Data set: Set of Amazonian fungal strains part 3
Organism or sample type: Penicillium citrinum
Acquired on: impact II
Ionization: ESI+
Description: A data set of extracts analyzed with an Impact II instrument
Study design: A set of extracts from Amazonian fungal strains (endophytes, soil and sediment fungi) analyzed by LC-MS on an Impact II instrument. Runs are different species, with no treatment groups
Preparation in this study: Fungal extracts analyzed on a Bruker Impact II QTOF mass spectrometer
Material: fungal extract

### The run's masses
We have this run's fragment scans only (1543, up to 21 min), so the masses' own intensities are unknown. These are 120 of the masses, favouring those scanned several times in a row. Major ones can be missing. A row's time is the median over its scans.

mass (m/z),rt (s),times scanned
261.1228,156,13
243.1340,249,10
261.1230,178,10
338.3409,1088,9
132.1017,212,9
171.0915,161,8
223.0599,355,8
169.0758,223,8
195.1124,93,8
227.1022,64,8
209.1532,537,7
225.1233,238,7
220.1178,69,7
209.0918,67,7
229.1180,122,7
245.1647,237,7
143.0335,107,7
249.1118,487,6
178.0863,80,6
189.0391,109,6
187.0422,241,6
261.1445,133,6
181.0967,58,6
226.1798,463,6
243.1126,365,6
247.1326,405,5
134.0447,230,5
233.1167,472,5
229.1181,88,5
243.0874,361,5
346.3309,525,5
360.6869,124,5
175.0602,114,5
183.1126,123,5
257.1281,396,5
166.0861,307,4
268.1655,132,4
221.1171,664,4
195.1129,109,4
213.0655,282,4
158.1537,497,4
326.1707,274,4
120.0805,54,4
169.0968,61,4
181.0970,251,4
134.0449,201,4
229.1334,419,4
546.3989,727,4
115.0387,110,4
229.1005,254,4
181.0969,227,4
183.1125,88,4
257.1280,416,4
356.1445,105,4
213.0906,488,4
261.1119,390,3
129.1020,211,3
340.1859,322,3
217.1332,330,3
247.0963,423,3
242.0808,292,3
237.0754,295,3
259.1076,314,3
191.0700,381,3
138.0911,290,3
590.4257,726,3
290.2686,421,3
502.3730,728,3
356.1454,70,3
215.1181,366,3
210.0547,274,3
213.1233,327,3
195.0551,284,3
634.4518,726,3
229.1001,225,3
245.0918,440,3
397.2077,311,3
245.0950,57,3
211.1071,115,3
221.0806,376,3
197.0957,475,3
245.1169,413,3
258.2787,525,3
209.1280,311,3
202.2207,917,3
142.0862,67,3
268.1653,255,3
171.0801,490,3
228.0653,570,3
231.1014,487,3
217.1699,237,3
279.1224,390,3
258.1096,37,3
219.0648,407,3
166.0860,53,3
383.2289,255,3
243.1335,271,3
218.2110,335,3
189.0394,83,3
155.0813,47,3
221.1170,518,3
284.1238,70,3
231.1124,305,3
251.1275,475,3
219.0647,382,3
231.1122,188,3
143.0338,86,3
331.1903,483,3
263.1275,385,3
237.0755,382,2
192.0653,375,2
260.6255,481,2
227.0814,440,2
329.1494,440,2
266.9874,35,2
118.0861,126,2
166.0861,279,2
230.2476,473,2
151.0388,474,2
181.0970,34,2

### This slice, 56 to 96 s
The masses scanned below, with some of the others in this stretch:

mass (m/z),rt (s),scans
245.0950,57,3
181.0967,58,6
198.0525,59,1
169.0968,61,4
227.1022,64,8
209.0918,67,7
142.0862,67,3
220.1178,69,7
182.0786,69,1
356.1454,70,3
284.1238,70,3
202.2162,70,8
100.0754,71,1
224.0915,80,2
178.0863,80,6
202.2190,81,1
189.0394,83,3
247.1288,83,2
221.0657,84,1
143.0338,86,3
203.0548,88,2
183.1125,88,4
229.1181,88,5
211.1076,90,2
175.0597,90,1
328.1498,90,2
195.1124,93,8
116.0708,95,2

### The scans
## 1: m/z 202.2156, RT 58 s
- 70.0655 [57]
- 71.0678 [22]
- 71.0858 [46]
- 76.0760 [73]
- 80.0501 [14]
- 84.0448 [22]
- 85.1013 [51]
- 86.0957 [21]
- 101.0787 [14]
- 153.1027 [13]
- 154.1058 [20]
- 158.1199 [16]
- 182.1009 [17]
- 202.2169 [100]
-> Ion C12H28NO+, likely [M+H]+ of C12H27NO; structure open.

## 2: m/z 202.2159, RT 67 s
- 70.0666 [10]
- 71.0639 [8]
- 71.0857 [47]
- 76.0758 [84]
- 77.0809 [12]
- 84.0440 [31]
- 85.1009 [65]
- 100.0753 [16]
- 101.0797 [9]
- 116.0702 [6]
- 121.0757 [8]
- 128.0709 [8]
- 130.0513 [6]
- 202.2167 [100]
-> Ion C12H28NO+, likely [M+H]+ of C12H27NO; structure open. (p = 0.94).
Assigned peaks:
  71.0857: C5H11+
  76.0758: C3H10NO+
  85.1009: C6H13+
  202.2167: C12H28NO+ precursor

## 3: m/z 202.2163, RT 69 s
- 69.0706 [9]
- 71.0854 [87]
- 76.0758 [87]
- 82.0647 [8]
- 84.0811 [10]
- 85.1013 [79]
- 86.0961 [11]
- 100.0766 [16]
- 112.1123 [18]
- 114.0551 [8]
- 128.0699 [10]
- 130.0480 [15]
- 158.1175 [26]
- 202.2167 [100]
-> Ion C12H28NO+, likely [M+H]+ of C12H27NO; structure open. (p = 0.94).
Assigned peaks:
  69.0706: C5H9+
  71.0854: C5H11+
  76.0758: C3H10NO+
  84.0811: C5H10N+
  85.1013: C6H13+
  86.0961: C5H12N+
  202.2167: C12H28NO+ precursor

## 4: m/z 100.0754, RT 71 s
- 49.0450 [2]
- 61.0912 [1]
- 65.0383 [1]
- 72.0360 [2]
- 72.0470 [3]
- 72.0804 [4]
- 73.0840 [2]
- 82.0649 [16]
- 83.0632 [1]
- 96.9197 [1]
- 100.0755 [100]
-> Composition C5H10NO+; not identified further. A better scan would help confirm this. (p = 0.93).
Assigned peaks:
  65.0383: C5H5+
  72.0804: C4H10N+
  82.0649: C5H8N+
  100.0755: C5H10NO+ precursor
Ranked candidates for C5H9NO [M+H]+:
  Cyclopentan-1-one oxime, ON=C1CCCC1 (0.11)
  2,4-dimethyl-3-oxazoline, CC1=NC(C)OC1 (0.06)
  something else (0.83)

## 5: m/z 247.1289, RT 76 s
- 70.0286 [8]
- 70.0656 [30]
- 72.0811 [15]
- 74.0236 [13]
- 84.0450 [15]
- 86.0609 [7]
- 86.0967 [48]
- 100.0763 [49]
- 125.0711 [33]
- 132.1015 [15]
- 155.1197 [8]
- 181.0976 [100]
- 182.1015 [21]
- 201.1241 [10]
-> Ion formula probably C10H19N2O5+. (p = 0.68).
Assigned peaks:
  70.0286: C3H4NO+
  70.0656: C4H8N+
  72.0811: C4H10N+
  74.0236: C2H4NO2+
  84.0450: C4H6NO+
  86.0609: C4H8NO+
  86.0967: C5H12N+
  100.0763: C5H10NO+
  125.0711: C6H9N2O+
  132.1015: C6H14NO2+
  181.0976: C9H13N2O2+
  201.1241: C9H17N2O3+
Ranked candidates for C10H18N2O5 [M+H]+:
  Asp-Ile, CCC(C)C(NC(=O)C(N)CC(=O)O)C(=O)O (0.05)
  beta-Aspartylleucine, CC(C)CC(NC(=O)CC(N)C(=O)O)C(=O)O (0.04)
  Ile-Asp, CCC(C)C(N)C(=O)NC(CC(=O)O)C(=O)O (0.04)
  aspartylleucine, CC(C)CC(NC(=O)C(N)CC(=O)O)C(=O)O (0.03)
  Leu-Asp, CC(C)CC(N)C(=O)NC(CC(=O)O)C(=O)O (0.03)
  something else (0.81)

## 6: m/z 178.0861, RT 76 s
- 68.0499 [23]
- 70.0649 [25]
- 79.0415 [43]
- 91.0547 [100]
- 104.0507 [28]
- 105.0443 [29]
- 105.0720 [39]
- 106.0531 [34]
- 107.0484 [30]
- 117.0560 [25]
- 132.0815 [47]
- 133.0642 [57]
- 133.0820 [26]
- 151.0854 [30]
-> Composition C10H12NO2+; not identified further. May be an in-source fragment.

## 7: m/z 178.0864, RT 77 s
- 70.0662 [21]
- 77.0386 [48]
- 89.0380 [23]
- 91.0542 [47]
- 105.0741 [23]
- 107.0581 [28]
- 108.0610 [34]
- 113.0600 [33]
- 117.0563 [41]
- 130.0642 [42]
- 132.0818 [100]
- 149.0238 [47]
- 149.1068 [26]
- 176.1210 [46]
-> Composition C10H12NO2+; not identified further. May be an in-source fragment. (p = 0.99).
Assigned peaks:
  70.0662: C4H8N+
  77.0386: C6H5+
  89.0380: C7H5+
  91.0542: C7H7+
  113.0600: C6H9O2+
  117.0563: C8H7N+•
  130.0642: C9H8N+
  132.0818: C9H10N+

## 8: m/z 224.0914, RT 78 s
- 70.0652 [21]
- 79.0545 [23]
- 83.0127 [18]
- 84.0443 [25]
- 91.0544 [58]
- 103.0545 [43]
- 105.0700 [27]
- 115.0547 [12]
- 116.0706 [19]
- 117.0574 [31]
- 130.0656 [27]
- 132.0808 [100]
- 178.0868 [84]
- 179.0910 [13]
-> [M+H]+ of C11H13NO4; best candidate, uncertain: 2-(carboxymethylamino)-3-phenylpropanoic acid, O=C(O)CNC(Cc1ccccc1)C(=O)O. (p = 0.57). Class: Carboxylic acids and derivatives.
Assigned peaks:
  70.0652: C4H8N+
  79.0545: C6H7+
  83.0127: C4H3O2+
  84.0443: C4H6NO+
  91.0544: C7H7+
  103.0545: C8H7+
  105.0700: C8H9+
  115.0547: C9H7+
  116.0706: C5H10NO2+
  117.0574: C8H7N+•
  130.0656: C9H8N+
  132.0808: C9H10N+
  178.0868: C10H12NO2+
Ranked candidates for C11H13NO4 [M+H]+:
  2-(carboxymethylamino)-3-phenylpropanoic acid, O=C(O)CNC(Cc1ccccc1)C(=O)O (0.57)
  something else (0.43)

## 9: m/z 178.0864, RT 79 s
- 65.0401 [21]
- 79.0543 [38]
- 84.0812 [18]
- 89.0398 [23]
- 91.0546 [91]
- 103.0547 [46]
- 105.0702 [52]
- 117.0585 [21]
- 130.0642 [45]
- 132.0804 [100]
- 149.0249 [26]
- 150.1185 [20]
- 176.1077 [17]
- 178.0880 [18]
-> Composition C10H12NO2+; not identified further. May be an in-source fragment. (p = 0.99).
Assigned peaks:
  79.0543: C6H7+
  91.0546: C7H7+
  103.0547: C8H7+
  105.0702: C8H9+
  130.0642: C9H8N+
  132.0804: C9H10N+
  178.0880: C10H12NO2+ precursor

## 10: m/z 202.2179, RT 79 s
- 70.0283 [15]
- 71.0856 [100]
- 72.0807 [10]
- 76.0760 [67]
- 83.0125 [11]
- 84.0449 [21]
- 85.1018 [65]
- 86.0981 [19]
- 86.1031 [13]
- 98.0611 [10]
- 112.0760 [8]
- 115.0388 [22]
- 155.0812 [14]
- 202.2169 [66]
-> Ion C12H28NO+, likely [M+H]+ of C12H27NO; structure open. (p = 0.85).
Assigned peaks:
  71.0856: C5H11+
  72.0807: C4H10N+
  76.0760: C3H10NO+
  85.1018: C6H13+
  202.2169: C12H28NO+ precursor

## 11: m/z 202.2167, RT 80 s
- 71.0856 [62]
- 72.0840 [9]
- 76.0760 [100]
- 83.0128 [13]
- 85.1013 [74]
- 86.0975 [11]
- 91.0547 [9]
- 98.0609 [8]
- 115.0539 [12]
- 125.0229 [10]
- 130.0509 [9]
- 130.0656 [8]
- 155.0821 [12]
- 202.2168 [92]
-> Ion C12H28NO+, likely [M+H]+ of C12H27NO; structure open. (p = 0.92).
Assigned peaks:
  71.0856: C5H11+
  76.0760: C3H10NO+
  85.1013: C6H13+
  86.0975: C5H12N+
  202.2168: C12H28NO+ precursor

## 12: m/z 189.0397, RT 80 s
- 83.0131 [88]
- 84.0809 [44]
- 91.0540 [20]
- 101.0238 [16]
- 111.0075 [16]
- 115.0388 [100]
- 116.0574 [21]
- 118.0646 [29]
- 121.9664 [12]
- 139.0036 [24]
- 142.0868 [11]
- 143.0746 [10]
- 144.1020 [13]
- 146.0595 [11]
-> Neutral losses: C2H2O3 to 115.0388. By mass alone: 118.0646 C8H8N+, 115.0388 C5H7O3+, 111.0075 C5H3O3+, 101.0238 C4H5O3+, 83.0131 C4H3O2+.

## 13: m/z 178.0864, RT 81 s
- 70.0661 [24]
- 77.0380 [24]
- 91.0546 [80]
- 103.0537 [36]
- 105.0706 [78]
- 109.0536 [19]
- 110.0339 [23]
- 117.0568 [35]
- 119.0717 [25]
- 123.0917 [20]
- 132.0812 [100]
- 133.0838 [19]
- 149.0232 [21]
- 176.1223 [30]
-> Composition C10H12NO2+; not identified further. May be an in-source fragment. (p = 0.99).
Assigned peaks:
  70.0661: C4H8N+
  77.0380: C6H5+
  91.0546: C7H7+
  103.0537: C8H7+
  105.0706: C8H9+
  117.0568: C8H7N+•
  132.0812: C9H10N+

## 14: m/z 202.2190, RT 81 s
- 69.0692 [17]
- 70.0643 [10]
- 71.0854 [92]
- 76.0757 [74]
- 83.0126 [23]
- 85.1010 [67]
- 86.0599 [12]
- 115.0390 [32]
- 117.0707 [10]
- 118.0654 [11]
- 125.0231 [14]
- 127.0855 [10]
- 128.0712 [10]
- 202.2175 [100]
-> No confident match or formula.

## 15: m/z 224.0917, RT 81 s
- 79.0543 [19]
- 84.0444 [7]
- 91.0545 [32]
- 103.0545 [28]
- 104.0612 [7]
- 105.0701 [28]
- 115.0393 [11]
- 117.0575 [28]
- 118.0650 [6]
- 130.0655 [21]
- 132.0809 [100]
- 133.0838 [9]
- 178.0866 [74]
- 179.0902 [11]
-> [M+H]+ of C11H13NO4; best candidate, uncertain: 2-(carboxymethylamino)-3-phenylpropanoic acid, O=C(O)CNC(Cc1ccccc1)C(=O)O. (p = 0.59). Class: Carboxylic acids and derivatives.
Assigned peaks:
  79.0543: C6H7+
  84.0444: C4H6NO+
  91.0545: C7H7+
  103.0545: C8H7+
  105.0701: C8H9+
  115.0393: C5H7O3+
  117.0575: C8H7N+•
  118.0650: C8H8N+
  130.0655: C9H8N+
  132.0809: C9H10N+
  178.0866: C10H12NO2+
Ranked candidates for C11H13NO4 [M+H]+:
  2-(carboxymethylamino)-3-phenylpropanoic acid, O=C(O)CNC(Cc1ccccc1)C(=O)O (0.59)
  something else (0.41)

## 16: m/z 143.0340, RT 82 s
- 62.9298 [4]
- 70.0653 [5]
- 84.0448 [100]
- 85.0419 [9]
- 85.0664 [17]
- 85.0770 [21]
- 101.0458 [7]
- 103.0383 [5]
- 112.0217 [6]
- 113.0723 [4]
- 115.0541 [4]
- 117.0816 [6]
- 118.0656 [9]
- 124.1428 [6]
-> Ion formula probably C6H7O4+. May be an in-source fragment. Some main peaks are unassigned, so the spectrum may be mixed.

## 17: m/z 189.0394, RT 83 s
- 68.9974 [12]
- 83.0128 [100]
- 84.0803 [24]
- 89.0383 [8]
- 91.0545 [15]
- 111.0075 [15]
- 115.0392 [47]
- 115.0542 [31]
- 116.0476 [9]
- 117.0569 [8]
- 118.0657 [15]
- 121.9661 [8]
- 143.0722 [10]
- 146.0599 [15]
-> Neutral losses: C2H2O3 to 115.0392. By mass alone: 118.0657 C8H8N+, 115.0392 C5H7O3+, 111.0075 C5H3O3+, 83.0128 C4H3O2+.

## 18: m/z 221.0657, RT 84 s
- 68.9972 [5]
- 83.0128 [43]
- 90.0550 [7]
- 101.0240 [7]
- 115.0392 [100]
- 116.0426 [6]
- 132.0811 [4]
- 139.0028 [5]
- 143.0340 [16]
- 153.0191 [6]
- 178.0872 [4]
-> Ion C8H13O7+, likely [M+H]+ of C8H12O7; structure open. (p = 0.77).
Assigned peaks:
  68.9972: C3HO2+
  83.0128: C4H3O2+
  101.0240: C4H5O3+
  115.0392: C5H7O3+
  143.0340: C6H7O4+
  153.0191: C7H5O4+

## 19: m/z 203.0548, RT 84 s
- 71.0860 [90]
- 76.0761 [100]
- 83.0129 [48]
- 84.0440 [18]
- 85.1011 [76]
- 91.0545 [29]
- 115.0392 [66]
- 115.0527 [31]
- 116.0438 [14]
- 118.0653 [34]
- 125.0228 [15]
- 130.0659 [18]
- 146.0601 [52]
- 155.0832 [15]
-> Ion formula probably C8H11O6+. Another ion of the same compound would help confirm this. Some main peaks are unassigned, so the spectrum may be mixed.

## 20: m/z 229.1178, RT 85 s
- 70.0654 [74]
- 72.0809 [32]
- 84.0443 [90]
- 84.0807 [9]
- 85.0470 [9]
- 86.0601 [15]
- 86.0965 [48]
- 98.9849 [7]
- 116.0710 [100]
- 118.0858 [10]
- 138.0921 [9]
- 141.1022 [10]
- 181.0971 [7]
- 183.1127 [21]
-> Ion C10H17N2O4+, likely [M+H]+ of C10H16N2O4; structure open. (p = 0.86).
Assigned peaks:
  70.0654: C4H8N+
  72.0809: C4H10N+
  84.0443: C4H6NO+
  84.0807: C5H10N+
  86.0601: C4H8NO+
  86.0965: C5H12N+
  116.0710: C5H10NO2+
  118.0858: C5H12NO2+
  138.0921: C8H12NO+
  141.1022: C7H13N2O+
  181.0971: C9H13N2O2+
  183.1127: C9H15N2O2+
Ranked candidates for C10H16N2O4 [M+H]+:
  Pyroglutamylvaline, CC(C)C(NC(=O)C1CCC(=O)N1)C(=O)O (0.23)
  Hydroxyprolyl-Proline, O=C(O)C1CCCN1C(=O)C1CC(O)CN1 (0.03)
  CC(C)C(N)C(=O)N1C(=O)CCC1C(=O)O (0.03)
  something else (0.71)

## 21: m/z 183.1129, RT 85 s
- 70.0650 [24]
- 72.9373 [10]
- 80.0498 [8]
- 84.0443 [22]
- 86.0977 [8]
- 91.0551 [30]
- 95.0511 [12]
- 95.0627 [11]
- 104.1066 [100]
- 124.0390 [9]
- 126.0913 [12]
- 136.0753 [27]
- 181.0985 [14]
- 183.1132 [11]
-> Ion formula probably C9H15N2O2+.

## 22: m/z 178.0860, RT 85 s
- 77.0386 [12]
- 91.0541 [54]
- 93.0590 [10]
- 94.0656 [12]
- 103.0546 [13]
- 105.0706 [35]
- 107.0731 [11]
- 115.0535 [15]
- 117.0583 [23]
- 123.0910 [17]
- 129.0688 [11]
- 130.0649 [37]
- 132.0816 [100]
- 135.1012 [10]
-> Ion C10H12NO2+, likely [M+H]+ of C10H11NO2; structure open. (p = 0.84).
Assigned peaks:
  77.0386: C6H5+
  91.0541: C7H7+
  94.0656: C6H8N+
  103.0546: C8H7+
  105.0706: C8H9+
  115.0535: C9H7+
  117.0583: C8H7N+•
  130.0649: C9H8N+
  132.0816: C9H10N+

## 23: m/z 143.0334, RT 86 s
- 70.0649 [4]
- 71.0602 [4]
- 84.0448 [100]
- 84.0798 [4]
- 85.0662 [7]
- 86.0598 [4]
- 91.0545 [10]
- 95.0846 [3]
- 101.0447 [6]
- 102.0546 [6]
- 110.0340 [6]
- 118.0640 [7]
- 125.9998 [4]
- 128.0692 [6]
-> Ion formula probably C6H7O4+. May be an in-source fragment. Some main peaks are unassigned, so the spectrum may be mixed.

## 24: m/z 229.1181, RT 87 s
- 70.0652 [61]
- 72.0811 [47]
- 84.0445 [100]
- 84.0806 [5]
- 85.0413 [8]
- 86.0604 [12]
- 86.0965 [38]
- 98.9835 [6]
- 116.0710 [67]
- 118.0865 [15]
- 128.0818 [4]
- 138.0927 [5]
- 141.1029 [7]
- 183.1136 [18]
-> Ion C10H17N2O4+, likely [M+H]+ of C10H16N2O4; structure open. (p = 0.86).
Assigned peaks:
  70.0652: C4H8N+
  72.0811: C4H10N+
  84.0445: C4H6NO+
  84.0806: C5H10N+
  86.0604: C4H8NO+
  86.0965: C5H12N+
  116.0710: C5H10NO2+
  118.0865: C5H12NO2+
  141.1029: C7H13N2O+
  183.1136: C9H15N2O2+
Ranked candidates for C10H16N2O4 [M+H]+:
  Pyroglutamylvaline, CC(C)C(NC(=O)C1CCC(=O)N1)C(=O)O (0.23)
  Hydroxyprolyl-Proline, O=C(O)C1CCCN1C(=O)C1CC(O)CN1 (0.03)
  CC(C)C(N)C(=O)N1C(=O)CCC1C(=O)O (0.03)
  something else (0.71)

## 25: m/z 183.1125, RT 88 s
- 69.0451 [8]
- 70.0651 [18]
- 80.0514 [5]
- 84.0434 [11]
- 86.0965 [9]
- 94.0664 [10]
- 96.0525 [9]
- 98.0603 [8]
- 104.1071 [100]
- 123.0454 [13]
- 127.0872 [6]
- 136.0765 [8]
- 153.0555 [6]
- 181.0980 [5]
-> Composition C9H15N2O2+; not identified further. May be an in-source fragment.

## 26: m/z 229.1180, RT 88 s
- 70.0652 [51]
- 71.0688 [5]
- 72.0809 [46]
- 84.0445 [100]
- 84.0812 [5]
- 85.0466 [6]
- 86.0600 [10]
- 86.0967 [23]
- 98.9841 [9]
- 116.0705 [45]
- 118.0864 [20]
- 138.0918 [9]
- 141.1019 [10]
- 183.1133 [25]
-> Composition C10H17N2O4+; not identified further. (p = 1.00). Class: Carboxylic acids and derivatives.
Assigned peaks:
  70.0652: C4H8N+
  72.0809: C4H10N+
  84.0445: C4H6NO+
  84.0812: C5H10N+
  86.0600: C4H8NO+
  86.0967: C5H12N+
  116.0705: C5H10NO2+
  118.0864: C5H12NO2+
  138.0918: C8H12NO+
  141.1019: C7H13N2O+
  183.1133: C9H15N2O2+
Ranked candidates for C10H16N2O4 [M+H]+:
  Pyroglutamylvaline, CC(C)C(NC(=O)C1CCC(=O)N1)C(=O)O (0.29)
  3-(3,6-dioxo-5-propan-2-ylpiperazin-2-yl)propanoic acid, CC(C)C1NC(=O)C(CCC(=O)O)NC1=O (0.07)
  something else (0.64)

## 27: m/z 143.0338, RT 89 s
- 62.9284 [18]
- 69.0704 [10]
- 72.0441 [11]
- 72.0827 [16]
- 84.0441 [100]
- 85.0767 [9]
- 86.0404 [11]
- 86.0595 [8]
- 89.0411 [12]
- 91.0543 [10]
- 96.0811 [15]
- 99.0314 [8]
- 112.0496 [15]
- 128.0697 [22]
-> Ion formula probably C6H7O4+. Some main peaks are unassigned, so the spectrum may be mixed.

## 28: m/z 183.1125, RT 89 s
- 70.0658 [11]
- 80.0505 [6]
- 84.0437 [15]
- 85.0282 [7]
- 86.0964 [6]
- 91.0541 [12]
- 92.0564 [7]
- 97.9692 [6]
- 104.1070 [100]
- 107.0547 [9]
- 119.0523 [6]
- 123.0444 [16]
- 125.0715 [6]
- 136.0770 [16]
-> Ion formula probably C9H15N2O2+. May be an in-source fragment.

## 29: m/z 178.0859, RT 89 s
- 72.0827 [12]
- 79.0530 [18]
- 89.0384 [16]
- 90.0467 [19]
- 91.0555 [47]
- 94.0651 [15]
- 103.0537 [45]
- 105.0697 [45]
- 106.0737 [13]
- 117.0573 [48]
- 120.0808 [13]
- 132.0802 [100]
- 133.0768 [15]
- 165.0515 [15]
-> Ion C10H12NO2+, likely [M+H]+ of C10H11NO2; structure open. (p = 0.83).
Assigned peaks:
  89.0384: C7H5+
  90.0467: C7H6+•
  94.0651: C6H8N+
  103.0537: C8H7+
  105.0697: C8H9+
  117.0573: C8H7N+•
  120.0808: C8H10N+
  132.0802: C9H10N+

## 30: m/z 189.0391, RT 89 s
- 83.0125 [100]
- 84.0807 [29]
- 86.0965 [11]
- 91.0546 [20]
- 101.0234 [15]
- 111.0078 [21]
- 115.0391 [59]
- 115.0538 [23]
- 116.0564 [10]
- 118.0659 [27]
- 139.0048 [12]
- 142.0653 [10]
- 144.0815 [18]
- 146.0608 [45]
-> Neutral losses: C2H2O3 to 115.0391. By mass alone: 118.0659 C8H8N+, 115.0391 C5H7O3+, 111.0078 C5H3O3+, 101.0234 C4H5O3+, 91.0546 C7H7+, 83.0125 C4H3O2+.

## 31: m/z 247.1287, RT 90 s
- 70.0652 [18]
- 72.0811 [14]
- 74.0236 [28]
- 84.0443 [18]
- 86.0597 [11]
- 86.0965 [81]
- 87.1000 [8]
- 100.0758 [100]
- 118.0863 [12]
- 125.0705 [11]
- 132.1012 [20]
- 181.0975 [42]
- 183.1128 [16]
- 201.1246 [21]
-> Ion C10H19N2O5+, likely [M+H]+ of C10H18N2O5; structure open. (p = 0.99).
Assigned peaks:
  70.0652: C4H8N+
  72.0811: C4H10N+
  74.0236: C2H4NO2+
  84.0443: C4H6NO+
  86.0597: C4H8NO+
  86.0965: C5H12N+
  100.0758: C5H10NO+
  118.0863: C5H12NO2+
  125.0705: C6H9N2O+
  132.1012: C6H14NO2+
  181.0975: C9H13N2O2+
  183.1128: C9H15N2O2+
  201.1246: C9H17N2O3+
Ranked candidates for C10H18N2O5 [M+H]+:
  beta-Aspartylleucine, CC(C)CC(NC(=O)CC(N)C(=O)O)C(=O)O (0.07)
  Asp-Ile, CCC(C)C(NC(=O)C(N)CC(=O)O)C(=O)O (0.05)
  beta-Asp-Ile, CCC(C)C(NC(=O)CC(N)C(=O)O)C(=O)O (0.04)
  something else (0.84)

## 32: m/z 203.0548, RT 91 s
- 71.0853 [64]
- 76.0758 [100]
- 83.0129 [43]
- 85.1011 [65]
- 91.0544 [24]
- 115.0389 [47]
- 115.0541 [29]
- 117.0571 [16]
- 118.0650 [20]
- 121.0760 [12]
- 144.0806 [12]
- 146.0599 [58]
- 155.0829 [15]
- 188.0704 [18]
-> By mass alone: 115.0389 C5H7O3+, 83.0129 C4H3O2+.

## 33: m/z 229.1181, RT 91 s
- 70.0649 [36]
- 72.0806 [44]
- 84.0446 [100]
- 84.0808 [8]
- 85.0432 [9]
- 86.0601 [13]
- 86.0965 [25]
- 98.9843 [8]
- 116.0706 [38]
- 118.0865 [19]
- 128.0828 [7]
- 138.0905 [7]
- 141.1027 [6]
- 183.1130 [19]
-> Composition C10H17N2O4+; not identified further. (p = 1.00).
Assigned peaks:
  70.0649: C4H8N+
  72.0806: C4H10N+
  84.0446: C4H6NO+
  84.0808: C5H10N+
  86.0601: C4H8NO+
  86.0965: C5H12N+
  116.0706: C5H10NO2+
  118.0865: C5H12NO2+
  138.0905: C8H12NO+
  141.1027: C7H13N2O+
  183.1130: C9H15N2O2+
Ranked candidates for C10H16N2O4 [M+H]+:
  Pyroglutamylvaline, CC(C)C(NC(=O)C1CCC(=O)N1)C(=O)O (0.29)
  3-(3,6-dioxo-5-propan-2-ylpiperazin-2-yl)propanoic acid, CC(C)C1NC(=O)C(CCC(=O)O)NC1=O (0.07)
  something else (0.64)

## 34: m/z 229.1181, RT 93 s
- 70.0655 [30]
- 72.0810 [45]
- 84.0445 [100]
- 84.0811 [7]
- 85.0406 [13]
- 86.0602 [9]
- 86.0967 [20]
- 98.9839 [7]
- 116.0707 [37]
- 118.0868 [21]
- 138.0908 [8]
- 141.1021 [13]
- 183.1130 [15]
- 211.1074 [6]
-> Composition C10H17N2O4+; not identified further. (p = 1.00).
Assigned peaks:
  70.0655: C4H8N+
  72.0810: C4H10N+
  84.0445: C4H6NO+
  84.0811: C5H10N+
  85.0406: C3H5N2O+
  86.0602: C4H8NO+
  86.0967: C5H12N+
  116.0707: C5H10NO2+
  118.0868: C5H12NO2+
  138.0908: C8H12NO+
  141.1021: C7H13N2O+
  183.1130: C9H15N2O2+
  211.1074: C10H15N2O3+
Ranked candidates for C10H16N2O4 [M+H]+:
  Pyroglutamylvaline, CC(C)C(NC(=O)C1CCC(=O)N1)C(=O)O (0.29)
  3-(3,6-dioxo-5-propan-2-ylpiperazin-2-yl)propanoic acid, CC(C)C1NC(=O)C(CCC(=O)O)NC1=O (0.07)
  something else (0.64)

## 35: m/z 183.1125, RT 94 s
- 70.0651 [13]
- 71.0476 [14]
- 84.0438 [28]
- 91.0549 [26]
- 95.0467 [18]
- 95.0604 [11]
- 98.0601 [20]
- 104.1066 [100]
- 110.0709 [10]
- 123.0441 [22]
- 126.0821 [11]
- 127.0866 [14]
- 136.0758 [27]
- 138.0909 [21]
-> Ion formula probably C9H15N2O2+. May be an in-source fragment. (p = 0.65).
Assigned peaks:
  70.0651: C4H8N+
  84.0438: C4H6NO+
  91.0549: C7H7+
  95.0604: C5H7N2+
  98.0601: C5H8NO+
  123.0441: C7H7O2+
  127.0866: C6H11N2O+
  136.0758: C8H10NO+
  138.0909: C8H12NO+

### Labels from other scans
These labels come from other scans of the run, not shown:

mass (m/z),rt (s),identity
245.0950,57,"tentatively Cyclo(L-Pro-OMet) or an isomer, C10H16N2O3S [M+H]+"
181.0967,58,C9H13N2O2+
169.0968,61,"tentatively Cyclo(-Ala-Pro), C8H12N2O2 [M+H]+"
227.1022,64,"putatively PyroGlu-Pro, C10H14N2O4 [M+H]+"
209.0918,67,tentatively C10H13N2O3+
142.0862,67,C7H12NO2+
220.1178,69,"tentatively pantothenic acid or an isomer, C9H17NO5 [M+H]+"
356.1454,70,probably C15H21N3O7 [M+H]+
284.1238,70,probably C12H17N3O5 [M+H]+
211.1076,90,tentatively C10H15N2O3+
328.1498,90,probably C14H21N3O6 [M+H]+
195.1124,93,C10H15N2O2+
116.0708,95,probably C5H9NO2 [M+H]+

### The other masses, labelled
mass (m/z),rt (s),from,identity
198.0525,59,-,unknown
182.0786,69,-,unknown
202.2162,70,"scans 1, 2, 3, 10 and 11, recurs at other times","probably C12H27NO [M+H]+ (perhaps background, or a peak's tail)"
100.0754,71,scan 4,probably C5H10NO+
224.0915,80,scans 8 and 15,"tentatively 2-(carboxymethylamino)-3-phenylpropanoic acid, C11H13NO4 [M+H]+"
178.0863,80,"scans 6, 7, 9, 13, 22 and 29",probably C10H11NO2 [M+H]+
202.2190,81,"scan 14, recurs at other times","unknown (perhaps background, or a peak's tail)"
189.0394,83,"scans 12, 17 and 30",unknown
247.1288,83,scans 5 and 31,probably C10H18N2O5 [M+H]+
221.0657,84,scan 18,probably C8H12O7 [M+H]+
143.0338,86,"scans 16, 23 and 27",tentatively C6H7O4+ (the spectrum may be mixed)
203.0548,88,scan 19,tentatively C8H11O6+ (the spectrum may be mixed)
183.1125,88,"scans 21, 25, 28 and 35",tentatively C9H15N2O2+
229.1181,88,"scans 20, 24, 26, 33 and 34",probably C10H16N2O4 [M+H]+
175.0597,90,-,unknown